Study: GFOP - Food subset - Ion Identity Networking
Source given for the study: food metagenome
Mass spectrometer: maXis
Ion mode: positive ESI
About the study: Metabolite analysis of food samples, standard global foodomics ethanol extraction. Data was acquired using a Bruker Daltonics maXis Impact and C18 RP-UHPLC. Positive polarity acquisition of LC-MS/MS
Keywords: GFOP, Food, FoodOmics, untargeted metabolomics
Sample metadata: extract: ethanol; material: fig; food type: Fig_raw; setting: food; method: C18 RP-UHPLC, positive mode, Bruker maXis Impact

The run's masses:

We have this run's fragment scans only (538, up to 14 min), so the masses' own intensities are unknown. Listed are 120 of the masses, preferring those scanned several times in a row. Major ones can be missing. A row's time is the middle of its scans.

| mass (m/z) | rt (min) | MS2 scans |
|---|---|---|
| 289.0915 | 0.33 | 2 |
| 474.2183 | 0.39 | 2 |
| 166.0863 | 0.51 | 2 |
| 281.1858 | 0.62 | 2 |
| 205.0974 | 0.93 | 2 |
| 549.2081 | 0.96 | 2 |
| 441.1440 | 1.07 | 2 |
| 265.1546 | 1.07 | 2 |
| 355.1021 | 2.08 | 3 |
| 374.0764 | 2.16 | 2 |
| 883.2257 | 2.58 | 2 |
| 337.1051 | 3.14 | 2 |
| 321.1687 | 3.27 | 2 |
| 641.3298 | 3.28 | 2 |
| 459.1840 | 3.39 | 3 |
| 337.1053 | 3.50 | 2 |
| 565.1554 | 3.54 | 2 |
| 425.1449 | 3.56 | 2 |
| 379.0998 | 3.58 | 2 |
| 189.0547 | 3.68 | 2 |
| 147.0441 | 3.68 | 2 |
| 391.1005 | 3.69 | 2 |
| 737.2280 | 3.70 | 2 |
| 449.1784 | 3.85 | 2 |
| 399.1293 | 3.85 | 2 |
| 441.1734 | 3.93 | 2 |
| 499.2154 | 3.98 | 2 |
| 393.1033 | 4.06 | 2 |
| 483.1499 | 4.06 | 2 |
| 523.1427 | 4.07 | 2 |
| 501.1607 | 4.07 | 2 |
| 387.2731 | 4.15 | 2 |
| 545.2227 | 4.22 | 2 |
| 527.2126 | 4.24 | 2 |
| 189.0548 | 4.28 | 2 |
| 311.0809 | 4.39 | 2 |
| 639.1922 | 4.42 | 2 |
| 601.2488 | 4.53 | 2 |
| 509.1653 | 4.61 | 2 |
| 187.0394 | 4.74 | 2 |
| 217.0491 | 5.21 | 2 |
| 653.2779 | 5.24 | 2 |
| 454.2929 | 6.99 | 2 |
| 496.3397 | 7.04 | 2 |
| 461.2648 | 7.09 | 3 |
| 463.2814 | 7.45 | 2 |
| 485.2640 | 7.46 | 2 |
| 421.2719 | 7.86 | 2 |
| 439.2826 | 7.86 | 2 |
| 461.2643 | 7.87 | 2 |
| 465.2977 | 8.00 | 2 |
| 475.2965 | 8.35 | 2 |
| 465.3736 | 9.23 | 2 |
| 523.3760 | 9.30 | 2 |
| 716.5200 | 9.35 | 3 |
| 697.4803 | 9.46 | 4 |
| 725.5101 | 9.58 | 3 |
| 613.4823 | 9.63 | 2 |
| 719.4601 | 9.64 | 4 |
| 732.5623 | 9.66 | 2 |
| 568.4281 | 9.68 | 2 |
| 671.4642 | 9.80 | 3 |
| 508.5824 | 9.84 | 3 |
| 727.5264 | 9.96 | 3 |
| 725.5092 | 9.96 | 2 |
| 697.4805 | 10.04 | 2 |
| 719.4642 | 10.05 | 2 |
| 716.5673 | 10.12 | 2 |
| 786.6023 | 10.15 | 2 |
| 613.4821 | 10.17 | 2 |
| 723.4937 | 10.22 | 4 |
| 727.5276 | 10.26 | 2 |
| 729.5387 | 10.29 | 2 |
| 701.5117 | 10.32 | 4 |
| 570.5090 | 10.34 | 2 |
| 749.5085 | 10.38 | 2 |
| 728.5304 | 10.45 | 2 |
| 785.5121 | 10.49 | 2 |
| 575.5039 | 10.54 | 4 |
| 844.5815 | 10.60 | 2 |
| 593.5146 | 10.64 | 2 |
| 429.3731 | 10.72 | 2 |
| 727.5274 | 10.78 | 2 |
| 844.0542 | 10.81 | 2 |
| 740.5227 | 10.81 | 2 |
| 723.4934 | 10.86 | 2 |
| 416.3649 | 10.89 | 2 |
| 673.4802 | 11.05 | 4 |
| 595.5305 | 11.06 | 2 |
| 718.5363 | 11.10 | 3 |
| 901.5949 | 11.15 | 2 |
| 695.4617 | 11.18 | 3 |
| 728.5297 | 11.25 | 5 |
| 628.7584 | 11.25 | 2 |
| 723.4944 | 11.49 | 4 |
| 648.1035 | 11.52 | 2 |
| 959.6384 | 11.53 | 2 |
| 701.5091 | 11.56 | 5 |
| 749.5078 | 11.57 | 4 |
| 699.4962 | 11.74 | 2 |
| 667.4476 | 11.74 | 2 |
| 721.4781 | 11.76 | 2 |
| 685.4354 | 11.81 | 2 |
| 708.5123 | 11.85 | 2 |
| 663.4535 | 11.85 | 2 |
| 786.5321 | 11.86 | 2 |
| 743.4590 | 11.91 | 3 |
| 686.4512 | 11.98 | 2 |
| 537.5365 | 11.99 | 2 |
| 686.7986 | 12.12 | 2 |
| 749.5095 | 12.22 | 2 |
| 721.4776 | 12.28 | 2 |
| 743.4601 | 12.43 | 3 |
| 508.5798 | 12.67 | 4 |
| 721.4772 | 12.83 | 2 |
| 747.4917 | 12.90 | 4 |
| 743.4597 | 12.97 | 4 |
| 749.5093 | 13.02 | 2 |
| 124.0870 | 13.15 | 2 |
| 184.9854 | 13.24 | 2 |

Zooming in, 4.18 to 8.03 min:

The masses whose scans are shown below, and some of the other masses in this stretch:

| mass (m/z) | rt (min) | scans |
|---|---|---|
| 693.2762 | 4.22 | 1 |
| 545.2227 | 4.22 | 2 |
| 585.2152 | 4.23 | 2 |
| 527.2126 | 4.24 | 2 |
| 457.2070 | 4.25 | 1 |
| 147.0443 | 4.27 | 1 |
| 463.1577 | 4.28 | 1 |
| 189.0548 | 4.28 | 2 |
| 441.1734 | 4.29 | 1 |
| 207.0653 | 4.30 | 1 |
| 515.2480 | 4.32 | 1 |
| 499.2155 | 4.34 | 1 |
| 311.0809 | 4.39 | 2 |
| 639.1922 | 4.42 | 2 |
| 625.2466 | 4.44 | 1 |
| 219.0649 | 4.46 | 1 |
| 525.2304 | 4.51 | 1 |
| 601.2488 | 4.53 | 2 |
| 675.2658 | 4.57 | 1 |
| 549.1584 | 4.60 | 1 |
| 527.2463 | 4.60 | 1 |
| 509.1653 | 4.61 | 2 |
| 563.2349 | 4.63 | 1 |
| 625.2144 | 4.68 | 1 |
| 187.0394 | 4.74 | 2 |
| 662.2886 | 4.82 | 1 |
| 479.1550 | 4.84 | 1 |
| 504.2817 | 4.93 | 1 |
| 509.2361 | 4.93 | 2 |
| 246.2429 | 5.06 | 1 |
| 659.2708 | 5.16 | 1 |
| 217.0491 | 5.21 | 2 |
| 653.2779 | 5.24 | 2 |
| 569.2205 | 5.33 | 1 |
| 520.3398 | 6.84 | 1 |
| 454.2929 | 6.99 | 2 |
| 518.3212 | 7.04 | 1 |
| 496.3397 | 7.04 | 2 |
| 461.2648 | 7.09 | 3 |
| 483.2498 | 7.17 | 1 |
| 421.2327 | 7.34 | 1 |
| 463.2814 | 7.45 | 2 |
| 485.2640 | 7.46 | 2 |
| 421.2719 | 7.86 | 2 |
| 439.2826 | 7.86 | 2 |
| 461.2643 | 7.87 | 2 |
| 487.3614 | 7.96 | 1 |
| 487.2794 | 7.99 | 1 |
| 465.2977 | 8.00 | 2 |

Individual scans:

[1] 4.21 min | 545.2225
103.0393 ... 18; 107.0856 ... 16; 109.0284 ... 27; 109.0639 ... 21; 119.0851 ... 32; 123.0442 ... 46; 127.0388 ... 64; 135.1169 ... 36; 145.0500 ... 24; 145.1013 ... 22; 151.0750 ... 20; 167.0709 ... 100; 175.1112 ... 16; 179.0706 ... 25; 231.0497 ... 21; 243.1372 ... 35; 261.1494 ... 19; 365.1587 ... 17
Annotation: Ion C25H37O13+, likely [M+H]+ of C25H36O13; structure open.
Assigned peaks: m/z 365.1587 C19H25O7+; m/z 261.1494 C16H21O3+; m/z 243.1372 C16H19O2+; m/z 231.0497 C9H11O7+; m/z 179.0706 C10H11O3+; m/z 175.1112 C12H15O+; m/z 167.0709 C9H11O3+; m/z 151.0750 C9H11O2+; m/z 145.1013 C11H13+; m/z 145.0500 C6H9O4+; m/z 135.1169 C10H15+; m/z 127.0388 C6H7O3+; m/z 123.0442 C7H7O2+; m/z 119.0851 C9H11+; m/z 109.0639 C7H9O+; m/z 109.0284 C6H5O2+; m/z 107.0856 C8H11+; m/z 103.0393 C4H7O3+

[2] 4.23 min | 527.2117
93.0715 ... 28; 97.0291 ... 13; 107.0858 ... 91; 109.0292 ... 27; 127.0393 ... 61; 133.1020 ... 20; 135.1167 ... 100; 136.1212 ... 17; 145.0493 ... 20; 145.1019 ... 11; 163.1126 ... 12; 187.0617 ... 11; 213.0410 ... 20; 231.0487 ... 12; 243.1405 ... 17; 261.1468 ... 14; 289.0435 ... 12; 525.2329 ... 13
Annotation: Appears at about the same time as scan 1, and the two masses fit one molecule, C25H36O13, as [M+H]+ there and [M+H-H2O]+ here. So this ion is probably C25H35O12+.
Assigned peaks: m/z 163.1126 C11H15O+; m/z 145.1019 C11H13+; m/z 145.0493 C6H9O4+; m/z 135.1167 C10H15+; m/z 133.1020 C10H13+; m/z 127.0393 C6H7O3+; m/z 109.0292 C6H5O2+; m/z 107.0858 C8H11+; m/z 97.0291 C5H5O2+

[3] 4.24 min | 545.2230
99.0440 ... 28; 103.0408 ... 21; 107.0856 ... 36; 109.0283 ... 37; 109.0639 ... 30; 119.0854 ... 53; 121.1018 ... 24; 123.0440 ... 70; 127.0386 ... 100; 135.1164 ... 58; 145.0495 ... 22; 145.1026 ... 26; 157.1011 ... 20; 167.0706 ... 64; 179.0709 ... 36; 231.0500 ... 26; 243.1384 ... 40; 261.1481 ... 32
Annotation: Ion C25H37O13+, likely [M+H]+ of C25H36O13; structure open.
Assigned peaks: m/z 261.1481 C16H21O3+; m/z 243.1384 C16H19O2+; m/z 231.0500 C9H11O7+; m/z 179.0709 C10H11O3+; m/z 167.0706 C9H11O3+; m/z 157.1011 C12H13+; m/z 145.0495 C6H9O4+; m/z 135.1164 C10H15+; m/z 127.0386 C6H7O3+; m/z 123.0440 C7H7O2+; m/z 121.1018 C9H13+; m/z 119.0854 C9H11+; m/z 109.0639 C7H9O+; m/z 109.0283 C6H5O2+; m/z 107.0856 C8H11+; m/z 99.0440 C5H7O2+

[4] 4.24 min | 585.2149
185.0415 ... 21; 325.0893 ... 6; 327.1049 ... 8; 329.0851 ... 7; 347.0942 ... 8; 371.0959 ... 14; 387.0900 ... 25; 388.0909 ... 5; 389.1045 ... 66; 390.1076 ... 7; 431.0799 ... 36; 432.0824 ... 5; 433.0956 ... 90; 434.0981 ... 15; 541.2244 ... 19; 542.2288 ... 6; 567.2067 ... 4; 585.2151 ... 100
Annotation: Ion C25H38NaO14+, likely [M+Na]+ of C25H38O14; structure open.
Assigned peaks: m/z 585.2151 C25H38NaO14+ (precursor); m/z 567.2067 C25H36NaO13+; m/z 541.2244 C24H38NaO12+; m/z 433.0956 C15H22NaO13+; m/z 431.0799 C15H20NaO13+; m/z 389.1045 C14H22NaO11+; m/z 387.0900 C14H20NaO11+; m/z 347.0942 C12H20NaO10+; m/z 329.0851 C12H18NaO9+; m/z 327.1049 C13H20NaO8+; m/z 325.0893 C13H18NaO8+; m/z 185.0415 C6H10NaO5+

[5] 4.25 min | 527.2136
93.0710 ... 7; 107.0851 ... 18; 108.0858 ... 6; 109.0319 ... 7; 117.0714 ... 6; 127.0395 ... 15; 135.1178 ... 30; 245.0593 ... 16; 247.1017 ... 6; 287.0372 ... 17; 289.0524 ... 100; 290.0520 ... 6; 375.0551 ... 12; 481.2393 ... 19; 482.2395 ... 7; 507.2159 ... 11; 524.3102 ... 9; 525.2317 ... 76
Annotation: Comes out with scan 1, and the two masses fit one molecule, C25H36O13, as [M+H]+ there and [M+H-H2O]+ here. The ion is then C25H35O12+.

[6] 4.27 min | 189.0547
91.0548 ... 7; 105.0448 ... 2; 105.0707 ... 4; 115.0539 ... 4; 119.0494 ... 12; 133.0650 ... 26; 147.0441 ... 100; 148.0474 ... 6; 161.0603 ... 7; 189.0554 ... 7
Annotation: Ion formula C11H9O3+; adduct and structure open.
Assigned peaks: m/z 189.0554 C11H9O3+ (precursor); m/z 161.0603 C10H9O2+; m/z 147.0441 C9H7O2+; m/z 133.0650 C9H9O+; m/z 119.0494 C8H7O+; m/z 91.0548 C7H7+

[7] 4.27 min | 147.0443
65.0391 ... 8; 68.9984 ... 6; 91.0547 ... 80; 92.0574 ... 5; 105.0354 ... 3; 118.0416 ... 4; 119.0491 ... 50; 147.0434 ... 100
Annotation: Ion formula C9H7O2+; adduct and structure open.
Assigned peaks: m/z 147.0434 C9H7O2+ (precursor); m/z 119.0491 C8H7O+; m/z 91.0547 C7H7+; m/z 65.0391 C5H5+

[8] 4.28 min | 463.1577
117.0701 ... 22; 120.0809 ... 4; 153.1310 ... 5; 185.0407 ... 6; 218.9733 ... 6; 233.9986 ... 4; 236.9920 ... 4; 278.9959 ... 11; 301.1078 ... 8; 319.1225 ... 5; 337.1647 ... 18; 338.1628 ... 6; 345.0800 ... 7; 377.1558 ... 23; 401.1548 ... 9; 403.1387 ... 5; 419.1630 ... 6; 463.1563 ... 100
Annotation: Small ions: 120.0809 C8H10N+, 117.0701 C9H9+. Often a marker: 120.0809 (phenylalanine immonium); isomers are possible.

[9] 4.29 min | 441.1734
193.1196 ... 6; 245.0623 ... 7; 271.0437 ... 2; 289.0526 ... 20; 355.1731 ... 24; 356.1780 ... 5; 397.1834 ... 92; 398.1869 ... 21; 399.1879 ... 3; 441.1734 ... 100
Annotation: Ion C19H30NaO10+, likely [M+Na]+ of C19H30O10; structure open.
Assigned peaks: m/z 441.1734 C19H30NaO10+ (precursor); m/z 397.1834 C18H30NaO8+; m/z 355.1731 C16H28NaO7+; m/z 289.0526 C9H14NaO9+; m/z 245.0623 C8H14NaO7+; m/z 193.1196 C10H18NaO2+

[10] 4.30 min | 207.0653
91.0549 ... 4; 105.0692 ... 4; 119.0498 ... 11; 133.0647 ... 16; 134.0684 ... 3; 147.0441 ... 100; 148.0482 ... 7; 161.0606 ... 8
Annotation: Ion formula C11H11O4+; adduct and structure open.
Assigned peaks: m/z 161.0606 C10H9O2+; m/z 147.0441 C9H7O2+; m/z 133.0647 C9H9O+; m/z 119.0498 C8H7O+; m/z 91.0549 C7H7+

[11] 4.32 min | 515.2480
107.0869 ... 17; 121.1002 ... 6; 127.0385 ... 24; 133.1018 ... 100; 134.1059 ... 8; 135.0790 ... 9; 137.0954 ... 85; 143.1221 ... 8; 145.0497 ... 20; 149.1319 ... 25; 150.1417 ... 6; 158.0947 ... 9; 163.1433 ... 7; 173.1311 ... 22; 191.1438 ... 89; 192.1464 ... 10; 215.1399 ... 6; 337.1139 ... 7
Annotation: Ion C25H39O11+, likely [M+H]+ of C25H38O11; structure open.
Ranked candidates for C25H38O11 [M+H]+: CC1=CC(=O)CC(C)(C)C1C=CC(C)OC1OC(COC(=O)CC(C)(O)CC(=O)O)C(O)C(O)C1O (in silico) 9%; CC1=CC(=O)CC(C)(C)C1C=CC(C)OC1OC(CO)C(O)C(OC(=O)CC(C)(O)CC(=O)O)C1O (in silico) 7%; other 84%
Assigned peaks: m/z 337.1139 C13H21O10+; m/z 191.1438 C13H19O+; m/z 149.1319 C11H17+; m/z 145.0497 C6H9O4+; m/z 137.0954 C9H13O+; m/z 133.1018 C10H13+; m/z 127.0385 C6H7O3+

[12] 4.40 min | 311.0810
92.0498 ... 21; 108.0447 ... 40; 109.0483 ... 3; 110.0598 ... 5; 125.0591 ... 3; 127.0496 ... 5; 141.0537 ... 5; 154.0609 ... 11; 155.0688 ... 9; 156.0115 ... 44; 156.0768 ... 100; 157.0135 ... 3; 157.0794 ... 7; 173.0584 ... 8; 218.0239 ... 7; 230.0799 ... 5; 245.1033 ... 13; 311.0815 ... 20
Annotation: Likely Sulfadimethoxine, COc1cc(NS(=O)(=O)c2ccc(N)cc2)nc(OC)n1 (C12H14N4O4S, [M+H]+).
Ranked candidates for C12H14N4O4S [M+H]+: Sulfadimethoxine, COc1cc(NS(=O)(=O)c2ccc(N)cc2)nc(OC)n1 79%; sulphamoprine, COc1cc(OC)nc(NS(=O)(=O)c2ccc(N)cc2)n1 9%; Sulfadoxine, COc1ncnc(NS(=O)(=O)c2ccc(N)cc2)c1OC 5%; other 7%
Assigned peaks: m/z 311.0815 C12H15N4O4S+ (precursor); m/z 245.1033 C12H13N4O2+; m/z 218.0239 C6H8N3O4S+; m/z 156.0768 C6H10N3O2+; m/z 156.0115 C6H6NO2S+; m/z 154.0609 C6H8N3O2+; m/z 127.0496 C5H7N2O2+; m/z 110.0598 C6H8NO+; m/z 108.0447 C6H6NO+; m/z 92.0498 C6H6N+

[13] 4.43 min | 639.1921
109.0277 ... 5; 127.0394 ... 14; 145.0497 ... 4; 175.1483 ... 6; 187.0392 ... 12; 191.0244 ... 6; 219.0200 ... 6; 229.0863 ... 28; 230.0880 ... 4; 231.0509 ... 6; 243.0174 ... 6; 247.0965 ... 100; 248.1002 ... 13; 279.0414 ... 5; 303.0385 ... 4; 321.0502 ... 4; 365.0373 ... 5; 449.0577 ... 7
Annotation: Ion C29H35O16+, likely [M+H]+ of C29H34O16; structure open.
Assigned peaks: m/z 449.0577 C16H17O15+; m/z 247.0965 C14H15O4+; m/z 231.0509 C9H11O7+; m/z 229.0863 C14H13O3+; m/z 187.0392 C11H7O3+; m/z 175.1483 C13H19+; m/z 145.0497 C6H9O4+; m/z 127.0394 C6H7O3+; m/z 109.0277 C6H5O2+

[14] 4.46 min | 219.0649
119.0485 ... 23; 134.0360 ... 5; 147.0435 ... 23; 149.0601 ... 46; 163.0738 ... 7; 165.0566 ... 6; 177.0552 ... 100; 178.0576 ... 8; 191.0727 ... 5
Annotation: Ion C12H11O4+, likely [M+H]+ of C12H10O4; structure open.
Ranked candidates for C12H10O4 [M+H]+: 1-(7-methylfuro[2,3-f][1,3]benzodioxol-6-yl)ethanone, CC(=O)c1oc2cc3c(cc2c1C)OCO3 7%; 3,4,6,7-tetrahydropyrano[3,2-g]chromene-2,8-dione, O=C1CCc2cc3c(cc2O1)OC(=O)CC3 3%; other 90%
Assigned peaks: m/z 177.0552 C10H9O3+; m/z 149.0601 C9H9O2+; m/z 147.0435 C9H7O2+; m/z 119.0485 C8H7O+

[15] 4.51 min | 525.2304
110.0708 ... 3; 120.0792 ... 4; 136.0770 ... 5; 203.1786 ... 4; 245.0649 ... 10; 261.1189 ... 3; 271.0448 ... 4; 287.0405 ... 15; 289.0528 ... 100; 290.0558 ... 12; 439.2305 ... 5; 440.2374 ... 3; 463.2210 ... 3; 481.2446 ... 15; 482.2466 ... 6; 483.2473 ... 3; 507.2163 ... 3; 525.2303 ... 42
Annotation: Ion C24H38NaO11+, likely [M+Na]+ of C24H38O11; structure open.
Assigned peaks: m/z 525.2303 C24H38NaO11+ (precursor); m/z 439.2305 C21H36NaO8+; m/z 289.0528 C9H14NaO9+; m/z 287.0405 C11H11O9+; m/z 271.0448 C11H11O8+; m/z 245.0649 C10H13O7+

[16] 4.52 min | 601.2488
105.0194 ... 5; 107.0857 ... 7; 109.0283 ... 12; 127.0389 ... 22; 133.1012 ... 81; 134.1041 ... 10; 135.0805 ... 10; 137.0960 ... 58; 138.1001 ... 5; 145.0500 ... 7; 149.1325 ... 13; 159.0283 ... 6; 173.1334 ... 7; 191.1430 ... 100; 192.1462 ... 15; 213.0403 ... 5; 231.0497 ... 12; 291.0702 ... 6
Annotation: Ion C28H41O14+, likely [M+H]+ of C28H40O14; structure open.
Ranked candidates for C28H40O14 [M+H]+: CC1=CC(=O)CC(C)(C)C1C=CC(C)OC1OC(COC(=O)CC(=O)O)C(O)C(OC(=O)CC(C)(O)CC(=O)O)C1O (in silico) 19%; other 81%
Assigned peaks: m/z 291.0702 C11H15O9+; m/z 231.0497 C9H11O7+; m/z 213.0403 C9H9O6+; m/z 191.1430 C13H19O+; m/z 173.1334 C13H17+; m/z 159.0283 C6H7O5+; m/z 149.1325 C11H17+; m/z 145.0500 C6H9O4+; m/z 137.0960 C9H13O+; m/z 135.0805 C9H11O+; m/z 133.1012 C10H13+; m/z 127.0389 C6H7O3+; m/z 109.0283 C6H5O2+; m/z 107.0857 C8H11+

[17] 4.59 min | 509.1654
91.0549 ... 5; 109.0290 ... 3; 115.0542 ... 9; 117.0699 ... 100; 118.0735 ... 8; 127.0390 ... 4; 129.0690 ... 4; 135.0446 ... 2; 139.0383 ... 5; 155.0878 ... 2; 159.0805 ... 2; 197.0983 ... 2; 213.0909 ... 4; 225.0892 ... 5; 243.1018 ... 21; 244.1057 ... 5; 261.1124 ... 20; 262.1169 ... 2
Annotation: Best ion formula, uncertain: C24H29O12+.
Assigned peaks: m/z 261.1124 C15H17O4+; m/z 243.1018 C15H15O3+; m/z 139.0383 C7H7O3+; m/z 129.0690 C10H9+; m/z 127.0390 C6H7O3+; m/z 117.0699 C9H9+; m/z 115.0542 C9H7+; m/z 91.0549 C7H7+

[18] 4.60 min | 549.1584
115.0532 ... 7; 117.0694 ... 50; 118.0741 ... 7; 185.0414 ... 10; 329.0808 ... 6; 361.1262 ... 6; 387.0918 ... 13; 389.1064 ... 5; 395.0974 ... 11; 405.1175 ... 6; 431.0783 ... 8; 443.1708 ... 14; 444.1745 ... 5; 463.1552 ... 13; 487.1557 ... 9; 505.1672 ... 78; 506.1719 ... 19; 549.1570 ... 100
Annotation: Best ion formula, uncertain: C24H30NaO13+.
Assigned peaks: m/z 549.1570 C24H30NaO13+ (precursor); m/z 505.1672 C23H30NaO11+; m/z 487.1557 C23H28NaO10+; m/z 431.0783 C15H20NaO13+; m/z 405.1175 C20H21O9+; m/z 395.0974 C18H19O10+; m/z 387.0918 C16H19O11+; m/z 361.1262 C17H22NaO7+; m/z 329.0808 C21H13O4+; m/z 185.0414 C6H10NaO5+; m/z 117.0694 C9H9+

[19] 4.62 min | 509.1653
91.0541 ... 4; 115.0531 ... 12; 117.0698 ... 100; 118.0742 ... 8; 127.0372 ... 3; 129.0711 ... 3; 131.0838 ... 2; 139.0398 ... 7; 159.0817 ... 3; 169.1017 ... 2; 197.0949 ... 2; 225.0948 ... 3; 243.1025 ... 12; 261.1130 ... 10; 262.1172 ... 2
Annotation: Best ion formula, uncertain: C24H29O12+.
Assigned peaks: m/z 261.1130 C15H17O4+; m/z 243.1025 C15H15O3+; m/z 139.0398 C7H7O3+; m/z 117.0698 C9H9+; m/z 91.0541 C7H7+

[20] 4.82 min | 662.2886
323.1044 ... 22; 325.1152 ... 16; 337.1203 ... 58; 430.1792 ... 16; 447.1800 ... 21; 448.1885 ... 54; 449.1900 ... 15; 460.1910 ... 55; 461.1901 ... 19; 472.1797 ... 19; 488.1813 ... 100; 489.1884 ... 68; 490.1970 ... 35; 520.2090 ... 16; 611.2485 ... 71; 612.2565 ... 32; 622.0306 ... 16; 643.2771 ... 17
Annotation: Unknown.

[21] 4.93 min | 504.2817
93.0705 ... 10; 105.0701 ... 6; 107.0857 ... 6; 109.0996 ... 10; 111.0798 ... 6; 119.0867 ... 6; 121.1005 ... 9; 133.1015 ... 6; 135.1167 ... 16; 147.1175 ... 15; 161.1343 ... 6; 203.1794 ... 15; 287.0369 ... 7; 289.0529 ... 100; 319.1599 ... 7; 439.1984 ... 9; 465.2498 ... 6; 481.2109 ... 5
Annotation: Best ion formula, uncertain: C24H42NO10+. Another ion of the same compound would help confirm this.

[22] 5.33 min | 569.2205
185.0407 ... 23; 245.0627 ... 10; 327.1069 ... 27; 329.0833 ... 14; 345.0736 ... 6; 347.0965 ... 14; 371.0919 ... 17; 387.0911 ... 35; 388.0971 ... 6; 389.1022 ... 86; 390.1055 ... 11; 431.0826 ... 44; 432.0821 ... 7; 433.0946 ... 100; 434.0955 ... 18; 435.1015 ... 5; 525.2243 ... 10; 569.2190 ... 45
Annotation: Ion C25H38NaO13+, likely [M+Na]+ of C25H38O13; structure open.

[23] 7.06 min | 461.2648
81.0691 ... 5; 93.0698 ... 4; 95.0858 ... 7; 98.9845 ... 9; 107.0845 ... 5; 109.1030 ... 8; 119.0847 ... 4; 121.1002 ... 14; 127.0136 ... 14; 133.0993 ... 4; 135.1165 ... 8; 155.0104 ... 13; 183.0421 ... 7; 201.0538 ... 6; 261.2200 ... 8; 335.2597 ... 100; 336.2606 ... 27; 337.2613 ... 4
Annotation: Ion C23H42O7P+, likely [M+H]+ of C23H41O7P; structure open.

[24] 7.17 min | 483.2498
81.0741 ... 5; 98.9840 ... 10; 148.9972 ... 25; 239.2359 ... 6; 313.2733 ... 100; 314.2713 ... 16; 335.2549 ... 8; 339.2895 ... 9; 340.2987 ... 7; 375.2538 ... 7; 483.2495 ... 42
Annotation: Ion C23H41NaO7P+, likely [M+Na]+ of C23H41O7P; structure open.
Ranked candidates for C23H41O7P [M+Na]+: CCC=CCC=CCC=CCCCCCCCC(=O)OCC(O)COP(=O)(O)OCC 49%; other 51%
Assigned peaks: m/z 483.2495 C23H41NaO7P+ (precursor); m/z 375.2538 C23H35O4+; m/z 339.2895 C21H39O3+; m/z 335.2549 C19H36NaO3+; m/z 313.2733 C19H37O3+; m/z 148.9972 C2H7NaO4P+

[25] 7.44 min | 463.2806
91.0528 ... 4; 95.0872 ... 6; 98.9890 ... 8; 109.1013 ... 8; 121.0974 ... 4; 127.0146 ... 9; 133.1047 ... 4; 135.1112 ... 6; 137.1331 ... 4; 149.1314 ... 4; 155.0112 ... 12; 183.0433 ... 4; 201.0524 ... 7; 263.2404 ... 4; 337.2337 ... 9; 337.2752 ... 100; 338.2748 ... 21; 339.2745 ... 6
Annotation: Ion formula C23H44O7P+; adduct and structure open. Another ion of the same compound would help confirm this.

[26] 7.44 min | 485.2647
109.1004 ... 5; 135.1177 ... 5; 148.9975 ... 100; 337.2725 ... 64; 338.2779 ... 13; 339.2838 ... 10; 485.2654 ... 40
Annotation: [M+Na]+ of C23H43O7P; a weak lead is CCCCCC=CCC=CCCCCCCCC(=O)OCC(O)COP(=O)(O)OCC or something close to it. Likely class: Glycerophospholipids.
Ranked candidates for C23H43O7P [M+Na]+: CCCCCC=CCC=CCCCCCCCC(=O)OCC(O)COP(=O)(O)OCC 35%; CCCCCC=CCC=CCCCCCCCC(=O)OCC(O)COP(=O)(OC)OC (in silico) 7%; other 58%
Assigned peaks: m/z 485.2654 C23H43NaO7P+ (precursor); m/z 148.9975 C2H7NaO4P+; m/z 135.1177 C10H15+; m/z 109.1004 C8H13+

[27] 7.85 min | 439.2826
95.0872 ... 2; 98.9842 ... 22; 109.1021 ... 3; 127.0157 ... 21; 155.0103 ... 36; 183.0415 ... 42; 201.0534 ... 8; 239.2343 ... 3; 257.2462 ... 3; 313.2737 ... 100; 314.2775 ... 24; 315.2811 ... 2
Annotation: [M+H]+ of C21H43O7P; a weak lead is CCCCCCCCCCCCCCCC(=O)OCC(O)COP(=O)(O)OCC or something close to it.
Assigned peaks: m/z 313.2737 C19H37O3+; m/z 183.0415 C5H12O5P+; m/z 155.0103 C3H8O5P+; m/z 127.0157 C2H8O4P+; m/z 98.9842 H4O4P+

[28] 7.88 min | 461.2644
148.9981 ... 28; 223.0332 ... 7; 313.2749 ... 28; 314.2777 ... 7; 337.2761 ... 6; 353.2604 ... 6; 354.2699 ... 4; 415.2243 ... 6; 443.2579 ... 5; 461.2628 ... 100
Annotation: Appears at about the same time as scan 27, and together they fit one molecule, C21H43O7P, as [M+H]+ there and [M+Na]+ here. So this ion is probably C21H43NaO7P+.
Ranked candidates for C21H43O7P [M+Na]+: CCCCCCCCCCCCCCCC(=O)OCC(O)COP(=O)(O)OCC 20%; CCCCCCCCCCCCCCCC(=O)OCC(O)COP(=O)(OC)OC 19%; other 61%
Assigned peaks: m/z 461.2628 C21H43NaO7P+ (precursor); m/z 313.2749 C19H37O3+; m/z 148.9981 C2H7NaO4P+

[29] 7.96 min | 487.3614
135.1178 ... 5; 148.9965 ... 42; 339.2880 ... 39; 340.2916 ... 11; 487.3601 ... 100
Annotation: Best ion formula, uncertain: C25H52NaO7+. Another ion of the same compound would help confirm this.

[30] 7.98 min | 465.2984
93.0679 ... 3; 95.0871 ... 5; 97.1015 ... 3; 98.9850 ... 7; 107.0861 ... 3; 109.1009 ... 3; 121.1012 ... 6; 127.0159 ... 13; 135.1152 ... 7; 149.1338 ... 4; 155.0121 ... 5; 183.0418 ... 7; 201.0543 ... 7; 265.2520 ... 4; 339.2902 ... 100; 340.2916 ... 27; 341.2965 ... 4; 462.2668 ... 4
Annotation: Ion C23H46O7P+, likely [M+H]+ of C23H45O7P; structure open. Likely class: Glycerophospholipids.
Ranked candidates for C23H45O7P [M+H]+: CCCCCCCCC=CCCCCCCCC(=O)OCC(O)COP(=O)(O)OCC 48%; CCCCCCCCC=CCCCCCCCC(=O)OCC(O)COP(=O)(OC)OC 19%; other 33%
Assigned peaks: m/z 339.2902 C21H39O3+; m/z 265.2520 C18H33O+; m/z 183.0418 C5H12O5P+; m/z 127.0159 C2H8O4P+; m/z 121.1012 C9H13+; m/z 98.9850 H4O4P+

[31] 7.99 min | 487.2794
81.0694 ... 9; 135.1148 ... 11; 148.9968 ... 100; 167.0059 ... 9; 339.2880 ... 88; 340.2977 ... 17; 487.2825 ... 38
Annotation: Appears at about the same time as scan 30, and the two masses fit one molecule, C23H45O7P, as [M+H]+ there and [M+Na]+ here. The ion is then C23H45NaO7P+.
Ranked candidates for C23H45O7P [M+Na]+: CCCCCCCCC=CCCCCCCCC(=O)OCC(O)COP(=O)(O)OCC 45%; CCCCCCCCC=CCCCCCCCC(=O)OCC(O)COP(=O)(OC)OC 25%; other 30%
Assigned peaks: m/z 487.2825 C23H45NaO7P+ (precursor); m/z 339.2880 C19H40NaO3+; m/z 148.9968 C2H7NaO4P+; m/z 81.0694 C6H9+

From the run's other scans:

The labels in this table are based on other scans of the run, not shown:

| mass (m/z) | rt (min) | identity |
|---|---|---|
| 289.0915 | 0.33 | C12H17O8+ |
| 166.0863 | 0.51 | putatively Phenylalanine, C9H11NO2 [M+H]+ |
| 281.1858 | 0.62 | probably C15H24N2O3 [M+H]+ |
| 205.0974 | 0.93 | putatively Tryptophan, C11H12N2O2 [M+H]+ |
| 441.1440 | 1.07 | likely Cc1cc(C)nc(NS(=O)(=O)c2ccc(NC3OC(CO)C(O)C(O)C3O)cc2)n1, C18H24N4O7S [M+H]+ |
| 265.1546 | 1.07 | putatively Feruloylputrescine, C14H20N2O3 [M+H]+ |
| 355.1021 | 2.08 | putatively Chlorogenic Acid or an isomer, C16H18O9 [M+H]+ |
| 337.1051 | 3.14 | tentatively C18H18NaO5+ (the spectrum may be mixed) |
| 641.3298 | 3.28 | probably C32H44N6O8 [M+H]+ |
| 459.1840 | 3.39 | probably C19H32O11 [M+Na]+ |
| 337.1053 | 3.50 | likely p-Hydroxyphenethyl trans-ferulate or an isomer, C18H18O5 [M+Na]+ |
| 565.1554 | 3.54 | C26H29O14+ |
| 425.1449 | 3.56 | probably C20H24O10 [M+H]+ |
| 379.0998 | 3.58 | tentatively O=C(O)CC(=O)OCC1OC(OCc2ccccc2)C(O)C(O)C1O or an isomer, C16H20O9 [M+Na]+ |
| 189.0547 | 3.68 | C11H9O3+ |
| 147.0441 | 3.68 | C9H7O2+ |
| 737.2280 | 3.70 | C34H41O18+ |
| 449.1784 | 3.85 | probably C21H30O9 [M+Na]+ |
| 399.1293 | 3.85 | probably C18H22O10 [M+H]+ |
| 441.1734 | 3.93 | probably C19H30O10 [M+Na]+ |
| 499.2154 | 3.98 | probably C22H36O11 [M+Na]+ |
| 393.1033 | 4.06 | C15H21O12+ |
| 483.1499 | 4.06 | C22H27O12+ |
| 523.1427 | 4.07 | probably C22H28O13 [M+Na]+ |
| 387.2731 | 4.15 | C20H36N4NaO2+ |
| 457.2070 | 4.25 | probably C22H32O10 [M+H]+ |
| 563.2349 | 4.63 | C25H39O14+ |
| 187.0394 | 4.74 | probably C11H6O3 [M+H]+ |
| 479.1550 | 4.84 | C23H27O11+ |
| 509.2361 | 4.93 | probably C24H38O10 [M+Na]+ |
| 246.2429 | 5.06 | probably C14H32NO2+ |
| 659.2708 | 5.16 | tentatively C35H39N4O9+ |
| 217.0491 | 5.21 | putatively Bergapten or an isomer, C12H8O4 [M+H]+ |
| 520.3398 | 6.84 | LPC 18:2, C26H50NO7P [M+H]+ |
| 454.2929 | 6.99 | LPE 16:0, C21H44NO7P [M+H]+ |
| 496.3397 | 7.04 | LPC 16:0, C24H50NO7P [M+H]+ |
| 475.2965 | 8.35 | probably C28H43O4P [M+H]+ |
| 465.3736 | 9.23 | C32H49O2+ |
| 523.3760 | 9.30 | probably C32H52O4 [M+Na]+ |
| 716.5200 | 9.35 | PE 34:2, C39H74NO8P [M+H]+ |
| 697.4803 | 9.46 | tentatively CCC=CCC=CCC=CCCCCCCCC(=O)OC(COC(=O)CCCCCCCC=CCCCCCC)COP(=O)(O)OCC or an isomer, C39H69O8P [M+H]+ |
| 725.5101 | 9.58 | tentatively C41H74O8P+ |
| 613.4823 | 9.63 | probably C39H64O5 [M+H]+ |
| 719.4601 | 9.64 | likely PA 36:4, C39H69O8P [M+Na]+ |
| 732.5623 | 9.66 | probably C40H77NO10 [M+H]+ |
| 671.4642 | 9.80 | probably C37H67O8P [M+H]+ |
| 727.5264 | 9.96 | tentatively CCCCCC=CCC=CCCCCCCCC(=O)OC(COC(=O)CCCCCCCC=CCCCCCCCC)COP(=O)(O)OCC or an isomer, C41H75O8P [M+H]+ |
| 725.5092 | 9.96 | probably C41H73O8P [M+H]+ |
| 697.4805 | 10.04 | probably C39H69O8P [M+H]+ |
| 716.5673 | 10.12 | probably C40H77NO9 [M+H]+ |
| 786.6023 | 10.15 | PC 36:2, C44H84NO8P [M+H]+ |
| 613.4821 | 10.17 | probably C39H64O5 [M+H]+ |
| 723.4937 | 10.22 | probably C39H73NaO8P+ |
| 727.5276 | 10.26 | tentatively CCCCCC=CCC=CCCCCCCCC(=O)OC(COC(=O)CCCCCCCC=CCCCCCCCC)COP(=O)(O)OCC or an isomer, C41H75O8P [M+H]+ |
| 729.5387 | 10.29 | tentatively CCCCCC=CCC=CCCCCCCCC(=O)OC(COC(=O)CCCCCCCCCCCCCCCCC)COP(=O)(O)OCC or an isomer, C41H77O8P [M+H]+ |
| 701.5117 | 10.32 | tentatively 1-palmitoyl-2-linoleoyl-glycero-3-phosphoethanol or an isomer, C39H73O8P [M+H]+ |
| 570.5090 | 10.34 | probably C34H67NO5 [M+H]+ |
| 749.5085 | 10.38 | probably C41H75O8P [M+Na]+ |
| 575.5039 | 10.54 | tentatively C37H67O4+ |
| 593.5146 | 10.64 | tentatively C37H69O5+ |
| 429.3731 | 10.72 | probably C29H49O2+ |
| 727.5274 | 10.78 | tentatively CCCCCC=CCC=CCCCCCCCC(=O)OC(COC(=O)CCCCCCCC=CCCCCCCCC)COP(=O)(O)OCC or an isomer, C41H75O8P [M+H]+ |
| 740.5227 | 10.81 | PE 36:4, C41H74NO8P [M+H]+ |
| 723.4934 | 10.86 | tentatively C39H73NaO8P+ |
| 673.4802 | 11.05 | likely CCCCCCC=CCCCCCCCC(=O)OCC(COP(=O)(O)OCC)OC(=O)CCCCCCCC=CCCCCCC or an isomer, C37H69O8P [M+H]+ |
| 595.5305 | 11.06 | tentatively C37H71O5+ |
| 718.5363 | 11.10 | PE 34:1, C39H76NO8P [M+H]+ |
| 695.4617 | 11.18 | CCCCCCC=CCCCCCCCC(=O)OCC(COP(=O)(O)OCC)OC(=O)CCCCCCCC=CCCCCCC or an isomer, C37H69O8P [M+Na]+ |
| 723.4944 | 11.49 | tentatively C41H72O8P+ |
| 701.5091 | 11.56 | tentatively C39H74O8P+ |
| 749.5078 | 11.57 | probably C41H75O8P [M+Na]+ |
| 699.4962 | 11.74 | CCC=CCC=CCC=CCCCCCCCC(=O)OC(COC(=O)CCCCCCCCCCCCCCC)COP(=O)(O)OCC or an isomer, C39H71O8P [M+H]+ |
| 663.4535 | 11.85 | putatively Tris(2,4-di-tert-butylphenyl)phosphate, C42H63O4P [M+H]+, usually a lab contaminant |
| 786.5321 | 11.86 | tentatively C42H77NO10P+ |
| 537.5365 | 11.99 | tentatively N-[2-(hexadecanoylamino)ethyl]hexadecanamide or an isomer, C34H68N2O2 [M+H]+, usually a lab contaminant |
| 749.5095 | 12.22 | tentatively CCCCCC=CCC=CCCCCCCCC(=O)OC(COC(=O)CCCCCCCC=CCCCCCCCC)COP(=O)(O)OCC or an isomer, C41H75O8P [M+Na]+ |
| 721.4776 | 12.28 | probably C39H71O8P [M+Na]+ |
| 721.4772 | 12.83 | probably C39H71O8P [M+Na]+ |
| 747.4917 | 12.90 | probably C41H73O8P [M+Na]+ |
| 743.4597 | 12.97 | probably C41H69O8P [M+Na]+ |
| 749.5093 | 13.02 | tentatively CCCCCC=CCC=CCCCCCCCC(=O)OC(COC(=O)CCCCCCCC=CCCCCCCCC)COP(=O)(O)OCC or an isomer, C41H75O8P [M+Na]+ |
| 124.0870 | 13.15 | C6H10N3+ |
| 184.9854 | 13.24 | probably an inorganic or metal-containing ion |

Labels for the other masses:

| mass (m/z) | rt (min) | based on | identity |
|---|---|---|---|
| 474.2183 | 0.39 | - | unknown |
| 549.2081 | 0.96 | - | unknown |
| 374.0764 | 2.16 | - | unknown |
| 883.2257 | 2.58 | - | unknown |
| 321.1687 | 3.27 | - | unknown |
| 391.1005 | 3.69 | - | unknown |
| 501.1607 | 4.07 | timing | probably [M+H]+ of the molecule that gives 523.1427 (C22H28O13) |
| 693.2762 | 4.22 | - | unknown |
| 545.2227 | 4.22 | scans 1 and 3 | probably C25H36O13 [M+H]+ |
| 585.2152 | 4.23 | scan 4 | probably C25H38O14 [M+Na]+ |
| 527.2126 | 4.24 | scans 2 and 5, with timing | probably [M+H-H2O]+ of the molecule that gives 545.2227 (C25H36O13) |
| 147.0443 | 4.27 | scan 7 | C9H7O2+ |
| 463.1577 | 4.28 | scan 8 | unknown |
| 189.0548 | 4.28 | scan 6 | C11H9O3+ |
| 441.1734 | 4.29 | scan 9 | probably C19H30O10 [M+Na]+ |
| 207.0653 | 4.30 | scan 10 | C11H11O4+ |
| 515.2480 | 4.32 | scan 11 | probably C25H38O11 [M+H]+ |
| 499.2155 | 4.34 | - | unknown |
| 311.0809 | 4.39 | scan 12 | likely Sulfadimethoxine, C12H14N4O4S [M+H]+, often an added standard |
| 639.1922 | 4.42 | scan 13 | probably C29H34O16 [M+H]+ |
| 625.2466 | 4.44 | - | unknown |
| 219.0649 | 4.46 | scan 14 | probably C12H10O4 [M+H]+ |
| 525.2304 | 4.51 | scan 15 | probably C24H38O11 [M+Na]+ |
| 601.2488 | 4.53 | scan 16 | probably C28H40O14 [M+H]+ |
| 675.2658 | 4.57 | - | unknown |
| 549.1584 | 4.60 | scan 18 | tentatively C24H30NaO13+ |
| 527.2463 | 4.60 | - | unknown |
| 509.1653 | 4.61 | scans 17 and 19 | tentatively C24H29O12+ |
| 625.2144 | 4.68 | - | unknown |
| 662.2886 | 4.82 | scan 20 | unknown |
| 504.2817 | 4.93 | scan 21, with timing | probably [M+NH4]+ of the molecule that gives 509.2361 (C24H38O10) |
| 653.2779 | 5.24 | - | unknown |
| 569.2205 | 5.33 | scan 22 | probably C25H38O13 [M+Na]+ |
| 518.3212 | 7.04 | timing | probably [M+Na]+ of the molecule that gives 496.3397 (LPC 16:0) |
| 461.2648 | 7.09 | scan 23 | probably C23H41O7P [M+H]+ |
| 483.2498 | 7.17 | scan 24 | probably C23H41O7P [M+Na]+ |
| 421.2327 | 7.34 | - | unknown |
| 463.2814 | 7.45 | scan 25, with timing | probably [M+H]+ of the molecule that gives 485.2640 (tentatively CCCCCC=CCC=CCCCCCCCC(=O)OCC(O)COP(=O)(O)OCC or an isomer) |
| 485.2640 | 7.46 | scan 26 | tentatively CCCCCC=CCC=CCCCCCCCC(=O)OCC(O)COP(=O)(O)OCC or an isomer, C23H43O7P [M+Na]+ |
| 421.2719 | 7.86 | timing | probably [M+H-H2O]+ of the molecule that gives 439.2826 (tentatively CCCCCCCCCCCCCCCC(=O)OCC(O)COP(=O)(O)OCC or an isomer) |
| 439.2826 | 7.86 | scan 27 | tentatively CCCCCCCCCCCCCCCC(=O)OCC(O)COP(=O)(O)OCC or an isomer, C21H43O7P [M+H]+ |
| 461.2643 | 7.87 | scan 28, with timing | probably [M+Na]+ of the molecule that gives 439.2826 (tentatively CCCCCCCCCCCCCCCC(=O)OCC(O)COP(=O)(O)OCC or an isomer) |
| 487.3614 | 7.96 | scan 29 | tentatively C25H52NaO7+ |
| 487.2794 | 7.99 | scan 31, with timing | probably [M+Na]+ of the molecule that gives 465.2977 (C23H45O7P) |
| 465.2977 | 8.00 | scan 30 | probably C23H45O7P [M+H]+ |
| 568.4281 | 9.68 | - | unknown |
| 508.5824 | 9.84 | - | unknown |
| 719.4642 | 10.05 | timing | probably [M+Na]+ of the molecule that gives 697.4805 (C39H69O8P) |
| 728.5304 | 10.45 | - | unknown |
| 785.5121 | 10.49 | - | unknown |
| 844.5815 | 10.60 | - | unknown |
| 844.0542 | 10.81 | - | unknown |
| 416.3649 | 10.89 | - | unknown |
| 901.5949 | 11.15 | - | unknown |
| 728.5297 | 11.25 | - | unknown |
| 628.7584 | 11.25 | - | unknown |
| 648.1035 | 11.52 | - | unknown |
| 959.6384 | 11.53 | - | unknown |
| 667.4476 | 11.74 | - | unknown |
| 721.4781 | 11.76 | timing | probably [M+Na]+ of the molecule that gives 699.4962 (C39H71O8P) |
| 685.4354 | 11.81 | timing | probably [M+Na]+ of the molecule that gives 663.4535 (putatively Tris(2,4-di-tert-butylphenyl)phosphate), usually a lab contaminant |
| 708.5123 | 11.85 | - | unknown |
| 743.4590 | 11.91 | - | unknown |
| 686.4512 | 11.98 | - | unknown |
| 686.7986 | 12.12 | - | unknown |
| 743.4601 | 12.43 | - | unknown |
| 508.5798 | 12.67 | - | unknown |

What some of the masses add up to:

- At 4.07 min, 2 masses probably come from one molecule, C22H28O13: 523.1427 [M+Na]+ and 501.1607 [M+H]+.
- At 4.22 min, 2 masses probably come from one molecule, C25H36O13: 545.2227 [M+H]+ and 527.2126 [M+H-H2O]+.
- At 4.93 min, 2 masses probably come from one molecule, C24H38O10: 509.2361 [M+Na]+ and 504.2817 [M+NH4]+.
- At 7.04 min, 2 masses probably come from one molecule, LPC 16:0 (C24H50NO7P): 496.3397 [M+H]+ and 518.3212 [M+Na]+.
- At 7.46 min, 2 masses probably come from one molecule, tentatively CCCCCC=CCC=CCCCCCCCC(=O)OCC(O)COP(=O)(O)OCC or an isomer (C23H43O7P): 485.2640 [M+Na]+ and 463.2814 [M+H]+.
- At 7.86 min, 3 masses probably come from one molecule, tentatively CCCCCCCCCCCCCCCC(=O)OCC(O)COP(=O)(O)OCC or an isomer (C21H43O7P): 439.2826 [M+H]+, 461.2643 [M+Na]+ and 421.2719 [M+H-H2O]+.
- At 8.00 min, 2 masses probably come from one molecule, C23H45O7P: 465.2977 [M+H]+ and 487.2794 [M+Na]+.
- At 10.04 min, 2 masses probably come from one molecule, C39H69O8P: 697.4805 [M+H]+ and 719.4642 [M+Na]+.
- At 11.74 min, 2 masses probably come from one molecule, CCC=CCC=CCC=CCCCCCCCC(=O)OC(COC(=O)CCCCCCCCCCCCCCC)COP(=O)(O)OCC or an isomer (C39H71O8P): 699.4962 [M+H]+ and 721.4781 [M+Na]+.
- At 11.85 min, 2 masses probably come from one molecule, putatively Tris(2,4-di-tert-butylphenyl)phosphate (C42H63O4P), usually a lab contaminant: 663.4535 [M+H]+ and 685.4354 [M+Na]+.